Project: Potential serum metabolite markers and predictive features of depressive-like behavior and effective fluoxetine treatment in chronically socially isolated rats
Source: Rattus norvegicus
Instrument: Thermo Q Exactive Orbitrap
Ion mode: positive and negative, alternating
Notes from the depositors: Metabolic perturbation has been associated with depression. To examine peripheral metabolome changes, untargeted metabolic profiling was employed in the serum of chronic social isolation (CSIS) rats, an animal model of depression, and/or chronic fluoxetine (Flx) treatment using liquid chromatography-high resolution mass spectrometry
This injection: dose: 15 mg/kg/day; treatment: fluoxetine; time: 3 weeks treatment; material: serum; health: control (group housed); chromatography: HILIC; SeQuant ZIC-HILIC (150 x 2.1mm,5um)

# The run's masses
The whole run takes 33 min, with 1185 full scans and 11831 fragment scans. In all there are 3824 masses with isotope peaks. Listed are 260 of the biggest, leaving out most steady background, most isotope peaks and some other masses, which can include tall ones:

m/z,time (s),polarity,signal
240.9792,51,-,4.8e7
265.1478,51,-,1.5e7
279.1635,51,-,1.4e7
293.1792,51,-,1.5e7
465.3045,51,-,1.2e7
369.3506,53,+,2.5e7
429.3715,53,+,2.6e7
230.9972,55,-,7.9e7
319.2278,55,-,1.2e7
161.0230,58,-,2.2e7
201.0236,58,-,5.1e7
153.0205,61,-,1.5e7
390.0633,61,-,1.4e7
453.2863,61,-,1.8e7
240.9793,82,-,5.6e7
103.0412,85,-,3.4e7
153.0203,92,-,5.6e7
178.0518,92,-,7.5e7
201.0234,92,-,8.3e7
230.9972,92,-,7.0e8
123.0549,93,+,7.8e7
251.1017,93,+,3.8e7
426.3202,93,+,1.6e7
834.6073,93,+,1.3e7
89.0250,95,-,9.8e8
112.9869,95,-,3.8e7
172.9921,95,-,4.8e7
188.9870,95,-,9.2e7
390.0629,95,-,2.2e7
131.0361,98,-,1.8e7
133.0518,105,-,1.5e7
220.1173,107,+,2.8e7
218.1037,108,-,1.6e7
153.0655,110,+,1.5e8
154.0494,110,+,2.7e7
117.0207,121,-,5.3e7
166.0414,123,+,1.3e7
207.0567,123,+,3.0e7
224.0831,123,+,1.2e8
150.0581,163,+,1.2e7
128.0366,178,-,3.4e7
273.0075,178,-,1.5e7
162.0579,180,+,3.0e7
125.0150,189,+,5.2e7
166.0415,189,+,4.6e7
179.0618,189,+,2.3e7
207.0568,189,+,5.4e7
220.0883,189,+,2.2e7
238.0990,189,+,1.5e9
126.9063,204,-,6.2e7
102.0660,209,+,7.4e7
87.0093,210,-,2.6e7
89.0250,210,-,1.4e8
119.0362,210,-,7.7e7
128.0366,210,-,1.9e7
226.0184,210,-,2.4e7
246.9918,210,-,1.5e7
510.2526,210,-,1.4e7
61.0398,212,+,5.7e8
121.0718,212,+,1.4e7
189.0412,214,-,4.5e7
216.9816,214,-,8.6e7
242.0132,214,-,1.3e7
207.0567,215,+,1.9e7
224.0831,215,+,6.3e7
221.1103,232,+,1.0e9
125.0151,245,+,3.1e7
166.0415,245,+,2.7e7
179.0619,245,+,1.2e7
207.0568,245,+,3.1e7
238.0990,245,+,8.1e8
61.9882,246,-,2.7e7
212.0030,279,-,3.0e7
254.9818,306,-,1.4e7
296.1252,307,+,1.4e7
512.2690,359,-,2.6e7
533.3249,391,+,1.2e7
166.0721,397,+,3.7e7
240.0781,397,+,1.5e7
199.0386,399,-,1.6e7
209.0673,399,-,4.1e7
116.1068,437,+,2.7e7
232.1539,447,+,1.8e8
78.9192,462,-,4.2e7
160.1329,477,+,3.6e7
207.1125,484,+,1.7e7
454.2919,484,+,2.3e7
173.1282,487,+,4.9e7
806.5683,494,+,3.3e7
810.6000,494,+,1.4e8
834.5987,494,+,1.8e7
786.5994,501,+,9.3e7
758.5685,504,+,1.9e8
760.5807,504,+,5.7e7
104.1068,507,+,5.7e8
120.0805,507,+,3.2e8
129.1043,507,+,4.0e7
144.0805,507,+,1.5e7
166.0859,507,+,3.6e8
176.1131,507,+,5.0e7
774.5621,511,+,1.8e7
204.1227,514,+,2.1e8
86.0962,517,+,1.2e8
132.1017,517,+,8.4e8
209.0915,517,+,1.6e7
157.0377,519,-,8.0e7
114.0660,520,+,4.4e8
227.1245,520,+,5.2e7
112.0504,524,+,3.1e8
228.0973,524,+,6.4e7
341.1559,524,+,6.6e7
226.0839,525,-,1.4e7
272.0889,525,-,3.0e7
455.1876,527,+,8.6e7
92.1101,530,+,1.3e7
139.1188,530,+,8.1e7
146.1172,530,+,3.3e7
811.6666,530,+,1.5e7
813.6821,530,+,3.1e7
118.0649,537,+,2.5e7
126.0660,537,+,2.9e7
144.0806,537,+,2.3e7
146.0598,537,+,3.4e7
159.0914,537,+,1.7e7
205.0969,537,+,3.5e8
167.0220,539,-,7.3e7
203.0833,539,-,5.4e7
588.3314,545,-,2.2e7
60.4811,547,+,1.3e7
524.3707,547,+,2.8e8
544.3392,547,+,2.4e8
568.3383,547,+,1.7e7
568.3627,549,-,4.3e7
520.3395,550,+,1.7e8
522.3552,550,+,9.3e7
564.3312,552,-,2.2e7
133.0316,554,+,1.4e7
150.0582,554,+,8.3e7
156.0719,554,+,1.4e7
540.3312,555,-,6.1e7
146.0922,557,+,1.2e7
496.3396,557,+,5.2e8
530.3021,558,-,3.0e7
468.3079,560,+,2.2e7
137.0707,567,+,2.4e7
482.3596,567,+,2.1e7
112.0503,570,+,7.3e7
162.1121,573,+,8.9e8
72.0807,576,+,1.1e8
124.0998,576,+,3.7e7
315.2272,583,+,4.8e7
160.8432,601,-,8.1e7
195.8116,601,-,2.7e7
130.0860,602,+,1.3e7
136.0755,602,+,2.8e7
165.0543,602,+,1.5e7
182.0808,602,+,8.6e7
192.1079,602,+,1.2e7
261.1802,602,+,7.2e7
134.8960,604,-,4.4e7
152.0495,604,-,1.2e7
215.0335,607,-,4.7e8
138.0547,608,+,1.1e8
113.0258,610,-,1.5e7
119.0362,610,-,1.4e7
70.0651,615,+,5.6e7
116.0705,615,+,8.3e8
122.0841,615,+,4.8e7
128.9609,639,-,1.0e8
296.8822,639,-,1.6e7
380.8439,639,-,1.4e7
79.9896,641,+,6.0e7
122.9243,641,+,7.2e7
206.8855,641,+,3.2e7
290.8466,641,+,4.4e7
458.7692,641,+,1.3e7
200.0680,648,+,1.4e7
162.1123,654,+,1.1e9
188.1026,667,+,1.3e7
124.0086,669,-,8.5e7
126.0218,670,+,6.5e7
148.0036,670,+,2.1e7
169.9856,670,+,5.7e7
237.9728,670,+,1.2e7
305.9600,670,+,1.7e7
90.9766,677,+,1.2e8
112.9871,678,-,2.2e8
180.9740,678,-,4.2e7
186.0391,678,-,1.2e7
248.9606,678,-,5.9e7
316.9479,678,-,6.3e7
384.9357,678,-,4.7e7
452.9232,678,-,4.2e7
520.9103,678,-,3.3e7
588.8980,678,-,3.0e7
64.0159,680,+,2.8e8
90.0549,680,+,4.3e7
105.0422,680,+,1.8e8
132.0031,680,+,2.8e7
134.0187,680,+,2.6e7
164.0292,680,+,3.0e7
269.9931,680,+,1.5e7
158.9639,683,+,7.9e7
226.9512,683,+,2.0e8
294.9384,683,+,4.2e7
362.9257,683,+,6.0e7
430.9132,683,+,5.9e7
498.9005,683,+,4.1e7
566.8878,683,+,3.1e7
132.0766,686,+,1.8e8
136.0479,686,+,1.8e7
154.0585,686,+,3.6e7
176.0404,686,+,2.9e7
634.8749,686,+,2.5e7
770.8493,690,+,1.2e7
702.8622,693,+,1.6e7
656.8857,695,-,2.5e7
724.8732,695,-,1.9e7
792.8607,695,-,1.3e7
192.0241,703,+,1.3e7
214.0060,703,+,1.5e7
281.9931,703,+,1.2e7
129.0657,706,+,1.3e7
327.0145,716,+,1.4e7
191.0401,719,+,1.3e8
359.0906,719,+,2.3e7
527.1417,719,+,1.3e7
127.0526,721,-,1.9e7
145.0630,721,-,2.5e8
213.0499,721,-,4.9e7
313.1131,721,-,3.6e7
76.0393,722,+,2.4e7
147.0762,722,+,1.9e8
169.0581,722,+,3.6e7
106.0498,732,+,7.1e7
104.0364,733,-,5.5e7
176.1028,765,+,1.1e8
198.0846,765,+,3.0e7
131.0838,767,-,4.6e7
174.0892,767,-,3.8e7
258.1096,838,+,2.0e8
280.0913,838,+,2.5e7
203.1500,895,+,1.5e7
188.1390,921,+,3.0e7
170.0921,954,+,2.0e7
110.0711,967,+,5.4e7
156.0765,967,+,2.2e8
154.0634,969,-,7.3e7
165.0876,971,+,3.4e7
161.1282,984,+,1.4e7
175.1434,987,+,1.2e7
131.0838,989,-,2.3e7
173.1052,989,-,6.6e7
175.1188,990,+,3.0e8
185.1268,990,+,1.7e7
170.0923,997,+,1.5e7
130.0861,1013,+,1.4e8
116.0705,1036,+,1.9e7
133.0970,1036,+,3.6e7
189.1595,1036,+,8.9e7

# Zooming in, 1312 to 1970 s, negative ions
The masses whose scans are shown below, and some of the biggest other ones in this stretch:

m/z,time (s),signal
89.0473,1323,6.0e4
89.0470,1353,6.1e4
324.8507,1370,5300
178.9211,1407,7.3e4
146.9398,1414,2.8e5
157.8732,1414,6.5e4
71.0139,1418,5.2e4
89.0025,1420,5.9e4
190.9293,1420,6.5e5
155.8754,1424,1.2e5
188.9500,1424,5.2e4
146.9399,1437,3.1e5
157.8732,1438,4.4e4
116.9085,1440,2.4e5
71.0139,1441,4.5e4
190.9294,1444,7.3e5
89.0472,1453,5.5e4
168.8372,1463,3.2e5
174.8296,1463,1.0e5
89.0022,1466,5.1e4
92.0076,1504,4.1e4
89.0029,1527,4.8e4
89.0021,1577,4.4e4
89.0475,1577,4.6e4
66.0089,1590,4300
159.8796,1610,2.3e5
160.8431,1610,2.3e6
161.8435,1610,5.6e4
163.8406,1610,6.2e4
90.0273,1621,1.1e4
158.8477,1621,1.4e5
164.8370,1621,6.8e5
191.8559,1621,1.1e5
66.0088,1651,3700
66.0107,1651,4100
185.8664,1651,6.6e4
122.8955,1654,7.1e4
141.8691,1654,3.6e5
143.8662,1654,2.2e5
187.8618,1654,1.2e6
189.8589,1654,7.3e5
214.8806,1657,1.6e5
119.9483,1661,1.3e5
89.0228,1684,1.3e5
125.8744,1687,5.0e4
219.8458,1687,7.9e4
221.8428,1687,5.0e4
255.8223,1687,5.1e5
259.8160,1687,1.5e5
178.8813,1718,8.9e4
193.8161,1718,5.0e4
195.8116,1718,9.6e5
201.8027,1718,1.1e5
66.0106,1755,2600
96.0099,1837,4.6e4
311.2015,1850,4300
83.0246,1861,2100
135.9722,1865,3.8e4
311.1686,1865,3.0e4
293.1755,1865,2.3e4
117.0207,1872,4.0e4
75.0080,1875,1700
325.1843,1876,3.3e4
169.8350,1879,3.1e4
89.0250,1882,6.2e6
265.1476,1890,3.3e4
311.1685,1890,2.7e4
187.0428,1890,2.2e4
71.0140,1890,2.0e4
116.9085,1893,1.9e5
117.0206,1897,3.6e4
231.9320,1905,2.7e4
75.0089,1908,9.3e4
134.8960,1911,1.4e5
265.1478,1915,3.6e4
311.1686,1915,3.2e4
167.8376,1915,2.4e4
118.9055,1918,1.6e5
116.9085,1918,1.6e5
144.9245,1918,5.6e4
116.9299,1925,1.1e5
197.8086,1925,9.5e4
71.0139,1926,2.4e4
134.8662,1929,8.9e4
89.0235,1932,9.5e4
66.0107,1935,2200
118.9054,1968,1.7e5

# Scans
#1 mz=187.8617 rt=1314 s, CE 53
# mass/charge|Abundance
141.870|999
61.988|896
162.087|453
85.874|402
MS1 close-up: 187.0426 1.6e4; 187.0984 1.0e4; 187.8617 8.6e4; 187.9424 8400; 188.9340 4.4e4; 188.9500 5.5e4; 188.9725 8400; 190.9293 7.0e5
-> Likely inorganic or metal-containing ion. Estimated probability 0.65.

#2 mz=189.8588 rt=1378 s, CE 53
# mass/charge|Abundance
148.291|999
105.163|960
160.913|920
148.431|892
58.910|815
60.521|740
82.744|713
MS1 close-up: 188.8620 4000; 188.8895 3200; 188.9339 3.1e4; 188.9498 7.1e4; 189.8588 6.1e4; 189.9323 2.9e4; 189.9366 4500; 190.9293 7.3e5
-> Likely inorganic or metal-containing ion. This scan alone may not settle the call. Estimated probability 0.78.

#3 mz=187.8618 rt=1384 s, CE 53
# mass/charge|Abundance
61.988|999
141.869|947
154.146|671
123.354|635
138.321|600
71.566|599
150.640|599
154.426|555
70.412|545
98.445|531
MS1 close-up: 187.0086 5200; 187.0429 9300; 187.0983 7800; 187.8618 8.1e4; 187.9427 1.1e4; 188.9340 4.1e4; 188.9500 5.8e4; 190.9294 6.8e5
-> Likely inorganic or metal-containing ion. This scan alone may not settle the call. Estimated probability 0.78.

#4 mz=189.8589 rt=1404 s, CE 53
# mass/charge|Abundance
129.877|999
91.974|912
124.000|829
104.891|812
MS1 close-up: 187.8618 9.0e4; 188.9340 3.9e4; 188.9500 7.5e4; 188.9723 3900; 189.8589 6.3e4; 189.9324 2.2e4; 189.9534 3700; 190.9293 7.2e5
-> Likely inorganic or metal-containing ion. Estimated probability 0.65.

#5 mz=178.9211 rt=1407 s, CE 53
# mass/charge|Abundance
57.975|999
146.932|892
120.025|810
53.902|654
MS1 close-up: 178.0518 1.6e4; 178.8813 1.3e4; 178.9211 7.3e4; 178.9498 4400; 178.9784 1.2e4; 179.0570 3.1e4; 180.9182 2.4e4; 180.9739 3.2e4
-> Likely inorganic or metal-containing ion. Estimated probability 0.65.

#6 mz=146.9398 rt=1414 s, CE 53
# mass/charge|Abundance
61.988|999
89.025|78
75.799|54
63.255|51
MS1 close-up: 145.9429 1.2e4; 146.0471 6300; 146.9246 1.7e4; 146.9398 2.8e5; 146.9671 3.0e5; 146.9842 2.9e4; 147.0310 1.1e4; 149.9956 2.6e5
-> Likely inorganic or metal-containing ion. This scan alone may not settle the call. Estimated probability 0.78. The spectrum may be mixed.

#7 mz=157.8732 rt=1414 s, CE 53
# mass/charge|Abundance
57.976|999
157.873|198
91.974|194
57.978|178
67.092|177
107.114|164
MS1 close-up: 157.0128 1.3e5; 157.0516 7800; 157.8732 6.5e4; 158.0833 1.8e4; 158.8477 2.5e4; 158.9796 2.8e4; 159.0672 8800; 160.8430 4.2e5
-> Likely inorganic or metal-containing ion. Estimated probability 0.80.

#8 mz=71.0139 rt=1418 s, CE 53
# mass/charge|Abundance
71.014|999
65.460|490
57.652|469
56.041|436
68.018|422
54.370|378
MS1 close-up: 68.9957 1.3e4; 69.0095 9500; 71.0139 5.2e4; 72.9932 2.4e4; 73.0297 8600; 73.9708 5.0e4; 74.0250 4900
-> Tentative composition C3H3O2-. This ion alone may not settle the call. Much of the strong signal is not assigned to this ion.

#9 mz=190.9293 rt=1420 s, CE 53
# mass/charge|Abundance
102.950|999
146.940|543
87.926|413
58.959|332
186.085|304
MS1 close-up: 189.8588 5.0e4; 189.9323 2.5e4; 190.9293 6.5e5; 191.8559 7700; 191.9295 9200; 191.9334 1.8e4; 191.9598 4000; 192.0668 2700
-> Likely inorganic or metal-containing ion. Estimated probability 0.80.

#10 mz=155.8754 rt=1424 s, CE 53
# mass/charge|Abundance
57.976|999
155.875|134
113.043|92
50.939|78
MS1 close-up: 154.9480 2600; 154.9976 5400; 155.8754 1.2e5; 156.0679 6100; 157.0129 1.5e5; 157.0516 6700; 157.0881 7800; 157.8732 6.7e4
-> Likely inorganic or metal-containing ion. This scan alone may not settle the call. Estimated probability 0.78.

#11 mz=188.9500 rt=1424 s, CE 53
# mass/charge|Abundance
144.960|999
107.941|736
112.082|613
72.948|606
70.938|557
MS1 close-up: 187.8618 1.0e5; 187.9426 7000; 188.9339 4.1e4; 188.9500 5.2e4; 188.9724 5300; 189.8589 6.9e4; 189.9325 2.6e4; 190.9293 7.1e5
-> Likely inorganic or metal-containing ion. Estimated probability 0.65.

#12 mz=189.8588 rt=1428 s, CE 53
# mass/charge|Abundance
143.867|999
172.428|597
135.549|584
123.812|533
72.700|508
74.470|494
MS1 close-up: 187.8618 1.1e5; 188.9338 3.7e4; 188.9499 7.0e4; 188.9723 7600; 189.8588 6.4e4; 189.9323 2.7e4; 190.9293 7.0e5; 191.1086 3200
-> Likely inorganic or metal-containing ion. This scan alone may not settle the call. Estimated probability 0.78.

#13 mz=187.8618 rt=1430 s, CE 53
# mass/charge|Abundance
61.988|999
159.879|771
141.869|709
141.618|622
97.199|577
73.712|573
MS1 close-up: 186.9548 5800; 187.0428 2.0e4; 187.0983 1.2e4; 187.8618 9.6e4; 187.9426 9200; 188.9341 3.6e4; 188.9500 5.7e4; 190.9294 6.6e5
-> Likely inorganic or metal-containing ion. Estimated probability 0.80.

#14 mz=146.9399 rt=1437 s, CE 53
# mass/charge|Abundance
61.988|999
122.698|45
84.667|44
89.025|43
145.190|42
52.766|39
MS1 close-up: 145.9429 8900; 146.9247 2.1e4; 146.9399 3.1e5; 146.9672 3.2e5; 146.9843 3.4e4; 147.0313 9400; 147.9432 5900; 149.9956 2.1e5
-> Likely inorganic or metal-containing ion. This scan alone may not settle the call. Estimated probability 0.77. The spectrum may be mixed.

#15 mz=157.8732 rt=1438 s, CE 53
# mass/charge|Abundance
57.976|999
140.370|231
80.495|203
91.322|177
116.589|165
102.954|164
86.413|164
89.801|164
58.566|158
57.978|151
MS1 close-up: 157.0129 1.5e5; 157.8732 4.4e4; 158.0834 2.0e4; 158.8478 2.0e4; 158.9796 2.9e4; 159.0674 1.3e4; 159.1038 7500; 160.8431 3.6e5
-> Likely inorganic or metal-containing ion. This scan alone may not settle the call. Estimated probability 0.78.

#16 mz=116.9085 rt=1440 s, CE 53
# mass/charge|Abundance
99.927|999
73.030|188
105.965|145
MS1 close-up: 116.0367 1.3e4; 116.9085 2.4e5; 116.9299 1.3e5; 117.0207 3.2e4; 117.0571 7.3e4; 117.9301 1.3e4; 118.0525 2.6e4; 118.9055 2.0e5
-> Likely inorganic or metal-containing ion. Estimated probability 0.80.

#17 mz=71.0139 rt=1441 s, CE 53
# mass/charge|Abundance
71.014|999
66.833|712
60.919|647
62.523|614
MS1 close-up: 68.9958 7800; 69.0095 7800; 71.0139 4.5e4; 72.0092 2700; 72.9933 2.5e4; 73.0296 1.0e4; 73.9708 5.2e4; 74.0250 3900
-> Tentative composition C3H3O2-. This ion alone may not settle the call. Much of the strong signal is not assigned to this ion.

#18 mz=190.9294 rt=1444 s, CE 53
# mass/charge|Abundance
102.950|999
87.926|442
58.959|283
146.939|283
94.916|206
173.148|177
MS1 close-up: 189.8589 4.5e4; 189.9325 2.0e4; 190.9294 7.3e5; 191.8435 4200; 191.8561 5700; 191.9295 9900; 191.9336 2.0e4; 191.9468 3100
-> Likely inorganic or metal-containing ion. Estimated probability 0.80.

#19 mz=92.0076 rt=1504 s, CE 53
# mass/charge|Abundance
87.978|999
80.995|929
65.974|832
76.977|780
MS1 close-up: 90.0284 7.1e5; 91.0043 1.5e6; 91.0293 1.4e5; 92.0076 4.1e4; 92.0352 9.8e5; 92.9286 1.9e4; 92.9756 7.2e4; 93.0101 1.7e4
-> Likely inorganic or metal-containing ion. Estimated probability 0.65. The spectrum may be mixed.

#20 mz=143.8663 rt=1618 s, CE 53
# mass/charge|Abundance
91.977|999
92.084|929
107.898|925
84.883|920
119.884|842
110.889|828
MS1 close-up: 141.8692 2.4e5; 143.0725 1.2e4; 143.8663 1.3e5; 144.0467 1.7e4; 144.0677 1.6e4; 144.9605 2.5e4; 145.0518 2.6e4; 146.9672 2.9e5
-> Likely inorganic or metal-containing ion. Estimated probability 0.65.

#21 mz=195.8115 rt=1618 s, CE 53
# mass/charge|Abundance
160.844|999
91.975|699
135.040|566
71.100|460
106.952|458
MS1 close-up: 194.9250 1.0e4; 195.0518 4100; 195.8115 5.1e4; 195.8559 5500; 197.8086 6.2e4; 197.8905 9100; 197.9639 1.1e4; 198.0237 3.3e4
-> Likely inorganic or metal-containing ion. Estimated probability 0.65.

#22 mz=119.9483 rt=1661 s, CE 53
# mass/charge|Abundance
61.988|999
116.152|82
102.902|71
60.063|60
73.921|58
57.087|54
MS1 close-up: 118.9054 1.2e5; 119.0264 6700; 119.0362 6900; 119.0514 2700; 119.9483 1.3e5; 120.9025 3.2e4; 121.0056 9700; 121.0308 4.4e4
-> Likely inorganic or metal-containing ion. Estimated probability 0.65.

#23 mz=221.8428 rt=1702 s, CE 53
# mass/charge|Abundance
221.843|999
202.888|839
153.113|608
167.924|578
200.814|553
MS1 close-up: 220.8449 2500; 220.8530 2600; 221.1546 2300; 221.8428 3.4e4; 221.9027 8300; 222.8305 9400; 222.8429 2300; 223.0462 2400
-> Likely inorganic or metal-containing ion. Estimated probability 0.65.

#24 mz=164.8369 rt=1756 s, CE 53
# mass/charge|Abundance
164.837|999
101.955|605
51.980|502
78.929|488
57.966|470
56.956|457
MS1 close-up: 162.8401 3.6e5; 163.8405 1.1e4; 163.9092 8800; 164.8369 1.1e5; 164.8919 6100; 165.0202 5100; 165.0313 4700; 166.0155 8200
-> Likely inorganic or metal-containing ion. Estimated probability 0.65.

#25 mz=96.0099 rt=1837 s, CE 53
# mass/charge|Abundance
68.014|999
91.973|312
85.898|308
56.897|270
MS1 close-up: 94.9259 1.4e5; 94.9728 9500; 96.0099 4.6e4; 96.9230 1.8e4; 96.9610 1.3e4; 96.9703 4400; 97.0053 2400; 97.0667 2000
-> Likely inorganic or metal-containing ion. Estimated probability 0.65.

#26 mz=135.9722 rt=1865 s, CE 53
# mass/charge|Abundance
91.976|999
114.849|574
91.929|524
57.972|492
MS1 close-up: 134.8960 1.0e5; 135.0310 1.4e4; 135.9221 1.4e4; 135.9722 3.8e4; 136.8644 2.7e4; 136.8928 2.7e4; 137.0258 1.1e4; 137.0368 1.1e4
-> Likely inorganic or metal-containing ion. Estimated probability 0.65.

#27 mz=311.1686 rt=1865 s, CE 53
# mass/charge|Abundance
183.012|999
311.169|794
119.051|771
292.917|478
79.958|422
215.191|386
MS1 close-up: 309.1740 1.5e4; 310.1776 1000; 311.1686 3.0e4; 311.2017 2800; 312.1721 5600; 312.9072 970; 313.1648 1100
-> [M-H]- of C17H28O3S; probably C11-LAS, CCCCCCC(CCCC)c1ccc(S(=O)(=O)O)cc1 or a near isomer. Estimated probability 0.81.
Annotated peaks: 119.051 C8H7O-; 183.012 C8H7O3S-; 311.169 C17H27O3S- (precursor)
Chance of each structure for C17H28O3S [M-H]-: C11-LAS, CCCCCCC(CCCC)c1ccc(S(=O)(=O)O)cc1 (0.37); 4-undecan-3-ylbenzenesulfonic acid, CCCCCCCCC(CC)c1ccc(S(=O)(=O)O)cc1 (0.09); 4-undecan-6-ylbenzenesulfonic acid, CCCCCC(CCCCC)c1ccc(S(=O)(=O)O)cc1 (0.05); 4-undecylbenzenesulfonic acid, CCCCCCCCCCCc1ccc(S(=O)(=O)O)cc1 (0.03); none of these (0.46)

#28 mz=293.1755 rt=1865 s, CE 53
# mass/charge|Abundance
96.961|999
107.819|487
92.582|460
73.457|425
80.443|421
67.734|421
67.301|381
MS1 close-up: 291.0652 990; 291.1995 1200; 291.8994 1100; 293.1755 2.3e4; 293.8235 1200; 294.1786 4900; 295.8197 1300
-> The ion is C17H25O4-. This scan alone may not settle the call. Much of the strong signal is not assigned to this ion.

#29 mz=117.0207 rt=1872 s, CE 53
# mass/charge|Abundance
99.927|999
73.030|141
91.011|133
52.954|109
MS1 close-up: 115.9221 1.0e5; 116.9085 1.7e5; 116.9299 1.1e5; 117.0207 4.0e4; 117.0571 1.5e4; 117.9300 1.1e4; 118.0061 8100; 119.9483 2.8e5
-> Likely inorganic or metal-containing ion. Estimated probability 0.65. The spectrum may be mixed.

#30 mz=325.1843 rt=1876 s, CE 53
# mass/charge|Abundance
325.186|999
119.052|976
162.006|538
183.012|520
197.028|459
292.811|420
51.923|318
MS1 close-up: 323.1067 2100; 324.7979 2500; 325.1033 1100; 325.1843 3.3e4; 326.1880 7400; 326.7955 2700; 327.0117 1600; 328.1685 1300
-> Likely formula C18H30O3S ([M-H]-, ion C18H29O3S-). Estimated probability 0.75.
Annotated peaks: 119.052 C8H7O-; 183.012 C8H7O3S-; 197.028 C9H9O3S-; 325.186 C18H29O3S- (precursor)
Chance of each structure for C18H30O3S [M-H]-: 4-dodecan-5-ylbenzenesulfonic acid, CCCCCCCC(CCCC)c1ccc(S(=O)(=O)O)cc1 (0.22); 4-dodecan-3-ylbenzenesulfonic acid, CCCCCCCCCC(CC)c1ccc(S(=O)(=O)O)cc1 (0.14); 4-dodecan-4-ylbenzenesulfonic acid, CCCCCCCCC(CCC)c1ccc(S(=O)(=O)O)cc1 (0.07); 4-dodecan-6-ylbenzenesulfonic acid, CCCCCCC(CCCCC)c1ccc(S(=O)(=O)O)cc1 (0.04); 4-dodecan-2-ylbenzenesulfonic acid, CCCCCCCCCCC(C)c1ccc(S(=O)(=O)O)cc1 (0.03); none of these (0.50)

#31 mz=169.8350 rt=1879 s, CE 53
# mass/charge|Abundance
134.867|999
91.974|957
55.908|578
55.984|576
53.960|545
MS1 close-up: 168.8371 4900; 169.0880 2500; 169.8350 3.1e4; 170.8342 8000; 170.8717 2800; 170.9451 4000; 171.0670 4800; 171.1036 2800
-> Likely inorganic or metal-containing ion. Estimated probability 0.65.

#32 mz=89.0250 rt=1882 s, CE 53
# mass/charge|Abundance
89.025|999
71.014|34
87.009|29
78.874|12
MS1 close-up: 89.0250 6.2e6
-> Likely formula C3H6O3 ([M-H]-, ion C3H5O3-).

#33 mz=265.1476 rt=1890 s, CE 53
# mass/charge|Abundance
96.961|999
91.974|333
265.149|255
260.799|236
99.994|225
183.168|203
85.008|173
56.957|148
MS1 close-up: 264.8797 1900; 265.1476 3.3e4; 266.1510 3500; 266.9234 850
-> Likely formula C12H26O4S ([M-H]-, ion C12H25O4S-).

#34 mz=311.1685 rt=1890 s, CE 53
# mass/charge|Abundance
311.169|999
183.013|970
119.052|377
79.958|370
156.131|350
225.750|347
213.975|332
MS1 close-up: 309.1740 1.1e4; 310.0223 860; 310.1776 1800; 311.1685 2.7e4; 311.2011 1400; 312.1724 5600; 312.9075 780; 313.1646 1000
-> Likely formula C17H28O3S ([M-H]-, ion C17H27O3S-). This scan alone may not settle the call. Estimated probability 0.85.
Annotated peaks: 119.052 C8H7O-; 183.013 C8H7O3S-; 311.169 C17H27O3S- (precursor)
Chance of each structure for C17H28O3S [M-H]-: 4-undecan-3-ylbenzenesulfonic acid, CCCCCCCCC(CC)c1ccc(S(=O)(=O)O)cc1 (0.22); C11-LAS, CCCCCCC(CCCC)c1ccc(S(=O)(=O)O)cc1 (0.09); 4-undecan-6-ylbenzenesulfonic acid, CCCCCC(CCCCC)c1ccc(S(=O)(=O)O)cc1 (0.03); none of these (0.66)

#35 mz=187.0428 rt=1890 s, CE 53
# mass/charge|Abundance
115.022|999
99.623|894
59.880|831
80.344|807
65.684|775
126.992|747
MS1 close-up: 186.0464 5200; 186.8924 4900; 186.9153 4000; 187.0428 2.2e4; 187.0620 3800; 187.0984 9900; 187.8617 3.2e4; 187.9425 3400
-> Tentative composition C8H11O3S-. This scan alone may not settle the call. Much of the strong signal is not assigned to this ion. The spectrum may be mixed.

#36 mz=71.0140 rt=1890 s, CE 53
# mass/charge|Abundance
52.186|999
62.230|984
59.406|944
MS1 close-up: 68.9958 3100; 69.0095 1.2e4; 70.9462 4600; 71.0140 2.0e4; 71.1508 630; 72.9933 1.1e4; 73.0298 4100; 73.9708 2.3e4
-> Tentative composition C3H3O2-. This ion alone may not settle the call. Much of the strong signal is not assigned to this ion.

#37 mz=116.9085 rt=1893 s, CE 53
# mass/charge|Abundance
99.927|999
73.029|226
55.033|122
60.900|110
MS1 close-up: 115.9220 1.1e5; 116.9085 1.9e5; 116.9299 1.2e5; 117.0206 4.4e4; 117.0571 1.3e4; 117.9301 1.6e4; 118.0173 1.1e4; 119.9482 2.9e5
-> Likely inorganic or metal-containing ion. This scan alone may not settle the call. Estimated probability 0.78.

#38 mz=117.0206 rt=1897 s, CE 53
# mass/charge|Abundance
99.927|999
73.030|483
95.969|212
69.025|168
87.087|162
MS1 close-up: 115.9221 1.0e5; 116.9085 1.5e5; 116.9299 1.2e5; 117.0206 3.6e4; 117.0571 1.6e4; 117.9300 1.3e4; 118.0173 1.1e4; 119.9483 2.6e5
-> Likely inorganic or metal-containing ion. Estimated probability 0.80. The spectrum may be mixed.

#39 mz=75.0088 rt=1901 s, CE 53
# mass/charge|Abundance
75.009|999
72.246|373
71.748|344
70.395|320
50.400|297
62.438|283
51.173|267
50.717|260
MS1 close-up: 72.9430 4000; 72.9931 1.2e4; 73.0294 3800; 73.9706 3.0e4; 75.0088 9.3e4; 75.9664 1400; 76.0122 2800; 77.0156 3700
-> Tentative composition C2H3O3-. May be an in-source fragment. Much of the strong signal is not assigned to this ion.

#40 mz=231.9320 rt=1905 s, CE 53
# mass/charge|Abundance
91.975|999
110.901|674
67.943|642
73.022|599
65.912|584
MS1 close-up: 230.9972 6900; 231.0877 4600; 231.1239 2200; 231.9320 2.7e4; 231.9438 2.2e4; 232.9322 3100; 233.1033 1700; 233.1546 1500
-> Likely inorganic or metal-containing ion. Estimated probability 0.65.

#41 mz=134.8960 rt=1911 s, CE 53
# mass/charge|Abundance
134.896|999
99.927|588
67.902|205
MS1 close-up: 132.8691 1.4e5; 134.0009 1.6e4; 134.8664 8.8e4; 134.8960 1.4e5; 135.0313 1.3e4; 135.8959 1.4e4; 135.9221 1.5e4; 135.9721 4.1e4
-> Likely inorganic or metal-containing ion. This scan alone may not settle the call. Estimated probability 0.78.

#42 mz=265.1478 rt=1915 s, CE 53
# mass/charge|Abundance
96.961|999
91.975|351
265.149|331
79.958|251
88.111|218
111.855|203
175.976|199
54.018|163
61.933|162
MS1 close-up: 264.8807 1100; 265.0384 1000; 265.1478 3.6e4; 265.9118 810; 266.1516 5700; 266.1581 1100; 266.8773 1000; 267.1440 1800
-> Tentative composition C12H25O4S-.

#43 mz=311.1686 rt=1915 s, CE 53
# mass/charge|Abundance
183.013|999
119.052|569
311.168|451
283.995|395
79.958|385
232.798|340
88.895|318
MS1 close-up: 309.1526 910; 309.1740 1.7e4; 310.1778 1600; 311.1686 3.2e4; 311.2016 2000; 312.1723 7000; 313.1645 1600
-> Likely formula C17H28O3S ([M-H]-, ion C17H27O3S-). This scan alone may not settle the call. Estimated probability 0.75.
Annotated peaks: 119.052 C8H7O-; 183.013 C8H7O3S-; 311.168 C17H27O3S- (precursor)
Chance of each structure for C17H28O3S [M-H]-: C11-LAS, CCCCCCC(CCCC)c1ccc(S(=O)(=O)O)cc1 (0.28); 4-undecan-3-ylbenzenesulfonic acid, CCCCCCCCC(CC)c1ccc(S(=O)(=O)O)cc1 (0.15); none of these (0.57)

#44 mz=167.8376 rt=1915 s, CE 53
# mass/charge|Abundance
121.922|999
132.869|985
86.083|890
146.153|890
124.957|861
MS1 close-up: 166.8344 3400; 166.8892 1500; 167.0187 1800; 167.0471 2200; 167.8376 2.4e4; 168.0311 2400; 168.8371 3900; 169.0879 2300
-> Likely inorganic or metal-containing ion. Estimated probability 0.65.

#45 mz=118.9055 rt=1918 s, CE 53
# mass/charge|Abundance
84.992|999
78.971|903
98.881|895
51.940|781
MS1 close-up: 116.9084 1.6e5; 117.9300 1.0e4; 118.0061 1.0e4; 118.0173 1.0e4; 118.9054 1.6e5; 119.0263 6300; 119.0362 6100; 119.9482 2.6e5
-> Likely inorganic or metal-containing ion. Estimated probability 0.65.

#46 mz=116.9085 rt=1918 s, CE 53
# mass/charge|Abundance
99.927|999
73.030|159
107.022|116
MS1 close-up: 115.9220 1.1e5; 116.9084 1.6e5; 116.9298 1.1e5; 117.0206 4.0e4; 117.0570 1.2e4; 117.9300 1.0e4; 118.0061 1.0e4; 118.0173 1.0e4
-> Likely inorganic or metal-containing ion. This scan alone may not settle the call. Estimated probability 0.78. The spectrum may be mixed.

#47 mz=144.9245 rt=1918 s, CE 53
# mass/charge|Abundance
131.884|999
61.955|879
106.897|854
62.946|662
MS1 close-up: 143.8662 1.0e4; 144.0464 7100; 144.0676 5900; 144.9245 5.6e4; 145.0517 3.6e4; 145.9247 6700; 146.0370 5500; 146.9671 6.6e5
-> Likely inorganic or metal-containing ion. Estimated probability 0.65.

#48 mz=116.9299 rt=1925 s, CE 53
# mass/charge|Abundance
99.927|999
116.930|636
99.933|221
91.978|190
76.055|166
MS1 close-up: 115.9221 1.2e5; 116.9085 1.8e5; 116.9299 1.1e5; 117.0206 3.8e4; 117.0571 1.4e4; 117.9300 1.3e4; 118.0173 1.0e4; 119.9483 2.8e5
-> Likely inorganic or metal-containing ion. Estimated probability 0.65. The spectrum may be mixed.

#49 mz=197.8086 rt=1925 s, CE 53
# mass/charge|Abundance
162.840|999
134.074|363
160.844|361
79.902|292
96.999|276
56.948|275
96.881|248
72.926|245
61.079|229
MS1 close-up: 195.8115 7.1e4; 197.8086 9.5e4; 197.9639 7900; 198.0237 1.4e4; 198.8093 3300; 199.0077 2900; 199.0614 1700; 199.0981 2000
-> Likely inorganic or metal-containing ion. Estimated probability 0.65.

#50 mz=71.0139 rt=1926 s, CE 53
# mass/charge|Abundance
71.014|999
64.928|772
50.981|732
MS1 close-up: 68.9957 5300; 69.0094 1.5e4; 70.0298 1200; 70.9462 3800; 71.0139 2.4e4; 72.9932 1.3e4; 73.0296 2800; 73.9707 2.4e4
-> Tentative composition C3H3O2-. This ion alone may not settle the call. Much of the strong signal is not assigned to this ion.

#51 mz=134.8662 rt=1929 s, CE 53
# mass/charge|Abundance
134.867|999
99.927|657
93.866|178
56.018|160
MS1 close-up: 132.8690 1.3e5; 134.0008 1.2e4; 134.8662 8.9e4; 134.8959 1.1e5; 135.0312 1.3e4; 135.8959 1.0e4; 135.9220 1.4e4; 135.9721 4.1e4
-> Likely inorganic or metal-containing ion. Estimated probability 0.80. The spectrum may be mixed.

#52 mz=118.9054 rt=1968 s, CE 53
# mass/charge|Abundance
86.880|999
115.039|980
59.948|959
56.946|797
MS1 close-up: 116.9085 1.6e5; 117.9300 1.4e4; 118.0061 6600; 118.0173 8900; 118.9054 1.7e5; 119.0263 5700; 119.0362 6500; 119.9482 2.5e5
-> Likely inorganic or metal-containing ion. Estimated probability 0.65.

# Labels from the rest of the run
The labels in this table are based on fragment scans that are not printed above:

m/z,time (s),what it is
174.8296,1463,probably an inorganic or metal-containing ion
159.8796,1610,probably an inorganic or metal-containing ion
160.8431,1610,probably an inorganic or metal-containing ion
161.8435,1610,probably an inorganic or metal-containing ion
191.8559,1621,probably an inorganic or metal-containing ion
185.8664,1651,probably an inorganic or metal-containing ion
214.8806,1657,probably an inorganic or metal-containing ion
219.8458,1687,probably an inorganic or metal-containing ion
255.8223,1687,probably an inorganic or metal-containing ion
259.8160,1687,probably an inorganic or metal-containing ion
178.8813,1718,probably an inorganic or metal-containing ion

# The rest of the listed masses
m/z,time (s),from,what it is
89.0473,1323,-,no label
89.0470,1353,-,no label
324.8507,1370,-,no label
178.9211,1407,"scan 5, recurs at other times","probably an inorganic or metal-containing ion (perhaps background, or a peak's tail)"
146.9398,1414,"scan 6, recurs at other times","probably an inorganic or metal-containing ion (perhaps background, or a peak's tail)"
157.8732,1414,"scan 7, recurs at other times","probably an inorganic or metal-containing ion (perhaps background, or a peak's tail)"
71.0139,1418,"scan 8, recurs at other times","tentatively C3H3O2- (the spectrum may be mixed) (perhaps background, or a peak's tail)"
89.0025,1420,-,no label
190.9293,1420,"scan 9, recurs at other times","probably an inorganic or metal-containing ion (perhaps background, or a peak's tail)"
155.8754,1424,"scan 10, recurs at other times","probably an inorganic or metal-containing ion (perhaps background, or a peak's tail)"
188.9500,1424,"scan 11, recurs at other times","probably an inorganic or metal-containing ion (perhaps background, or a peak's tail)"
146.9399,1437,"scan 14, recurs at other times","probably an inorganic or metal-containing ion (perhaps background, or a peak's tail)"
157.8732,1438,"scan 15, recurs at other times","probably an inorganic or metal-containing ion (perhaps background, or a peak's tail)"
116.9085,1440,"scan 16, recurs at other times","probably an inorganic or metal-containing ion (perhaps background, or a peak's tail)"
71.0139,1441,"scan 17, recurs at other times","tentatively C3H3O2- (the spectrum may be mixed) (perhaps background, or a peak's tail)"
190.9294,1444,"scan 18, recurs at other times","probably an inorganic or metal-containing ion (perhaps background, or a peak's tail)"
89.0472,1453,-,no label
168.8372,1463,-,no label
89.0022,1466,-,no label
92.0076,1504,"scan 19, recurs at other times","probably an inorganic or metal-containing ion (perhaps background, or a peak's tail)"
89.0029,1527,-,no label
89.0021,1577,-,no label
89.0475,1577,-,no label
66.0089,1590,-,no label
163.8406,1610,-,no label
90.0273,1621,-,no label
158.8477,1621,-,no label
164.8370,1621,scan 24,probably an inorganic or metal-containing ion
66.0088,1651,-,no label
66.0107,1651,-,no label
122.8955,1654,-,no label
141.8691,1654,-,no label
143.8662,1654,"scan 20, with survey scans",probably an isotope peak of 141.8691
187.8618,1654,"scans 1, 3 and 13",probably an inorganic or metal-containing ion
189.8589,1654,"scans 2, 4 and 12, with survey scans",probably an isotope peak of 187.8618
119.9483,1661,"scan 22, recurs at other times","probably an inorganic or metal-containing ion (perhaps background, or a peak's tail)"
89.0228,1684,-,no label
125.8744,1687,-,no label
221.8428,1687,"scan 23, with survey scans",probably an isotope peak of 219.8458
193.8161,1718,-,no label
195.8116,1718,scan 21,probably an inorganic or metal-containing ion
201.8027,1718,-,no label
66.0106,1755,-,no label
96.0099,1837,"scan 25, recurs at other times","probably an inorganic or metal-containing ion (perhaps background, or a peak's tail)"
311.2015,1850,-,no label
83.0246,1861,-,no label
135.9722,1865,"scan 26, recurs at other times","probably an inorganic or metal-containing ion (perhaps background, or a peak's tail)"
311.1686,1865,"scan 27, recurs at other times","likely C11-LAS or an isomer, C17H28O3S [M-H]-, usually a lab contaminant (perhaps background, or a peak's tail)"
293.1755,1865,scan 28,probably C17H25O4- (the spectrum may be mixed)
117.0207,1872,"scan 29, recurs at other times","probably an inorganic or metal-containing ion (perhaps background, or a peak's tail)"
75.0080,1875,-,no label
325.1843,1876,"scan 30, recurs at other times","probably C18H30O3S [M-H]- (perhaps background, or a peak's tail)"
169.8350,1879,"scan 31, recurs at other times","probably an inorganic or metal-containing ion (perhaps background, or a peak's tail)"
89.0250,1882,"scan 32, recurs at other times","probably C3H6O3 [M-H]- (perhaps background, or a peak's tail)"
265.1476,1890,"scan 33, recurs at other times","probably C12H26O4S [M-H]- (perhaps background, or a peak's tail)"
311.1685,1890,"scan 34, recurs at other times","probably C17H28O3S [M-H]- (perhaps background, or a peak's tail)"
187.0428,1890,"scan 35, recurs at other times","tentatively C8H11O3S- (the spectrum may be mixed) (perhaps background, or a peak's tail)"
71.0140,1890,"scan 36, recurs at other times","tentatively C3H3O2- (the spectrum may be mixed) (perhaps background, or a peak's tail)"
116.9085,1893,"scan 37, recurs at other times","probably an inorganic or metal-containing ion (perhaps background, or a peak's tail)"
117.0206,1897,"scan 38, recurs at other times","probably an inorganic or metal-containing ion (perhaps background, or a peak's tail)"
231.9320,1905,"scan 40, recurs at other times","probably an inorganic or metal-containing ion (perhaps background, or a peak's tail)"
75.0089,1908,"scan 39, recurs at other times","tentatively C2H3O3- (the spectrum may be mixed) (perhaps background, or a peak's tail)"
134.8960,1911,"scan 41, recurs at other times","probably an inorganic or metal-containing ion (perhaps background, or a peak's tail)"
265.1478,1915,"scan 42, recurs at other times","tentatively C12H25O4S- (perhaps background, or a peak's tail)"
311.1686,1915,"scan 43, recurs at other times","probably C17H28O3S [M-H]- (perhaps background, or a peak's tail)"
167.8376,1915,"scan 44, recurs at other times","probably an inorganic or metal-containing ion (perhaps background, or a peak's tail)"
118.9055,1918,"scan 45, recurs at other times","probably an inorganic or metal-containing ion (perhaps background, or a peak's tail)"
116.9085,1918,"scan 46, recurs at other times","probably an inorganic or metal-containing ion (perhaps background, or a peak's tail)"
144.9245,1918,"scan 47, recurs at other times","probably an inorganic or metal-containing ion (perhaps background, or a peak's tail)"
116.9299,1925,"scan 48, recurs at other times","probably an inorganic or metal-containing ion (perhaps background, or a peak's tail)"
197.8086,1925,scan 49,probably an inorganic or metal-containing ion
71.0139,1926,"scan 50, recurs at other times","tentatively C3H3O2- (the spectrum may be mixed) (perhaps background, or a peak's tail)"
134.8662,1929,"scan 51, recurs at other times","probably an inorganic or metal-containing ion (perhaps background, or a peak's tail)"
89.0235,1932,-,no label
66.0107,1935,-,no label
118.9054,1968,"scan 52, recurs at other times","probably an inorganic or metal-containing ion (perhaps background, or a peak's tail)"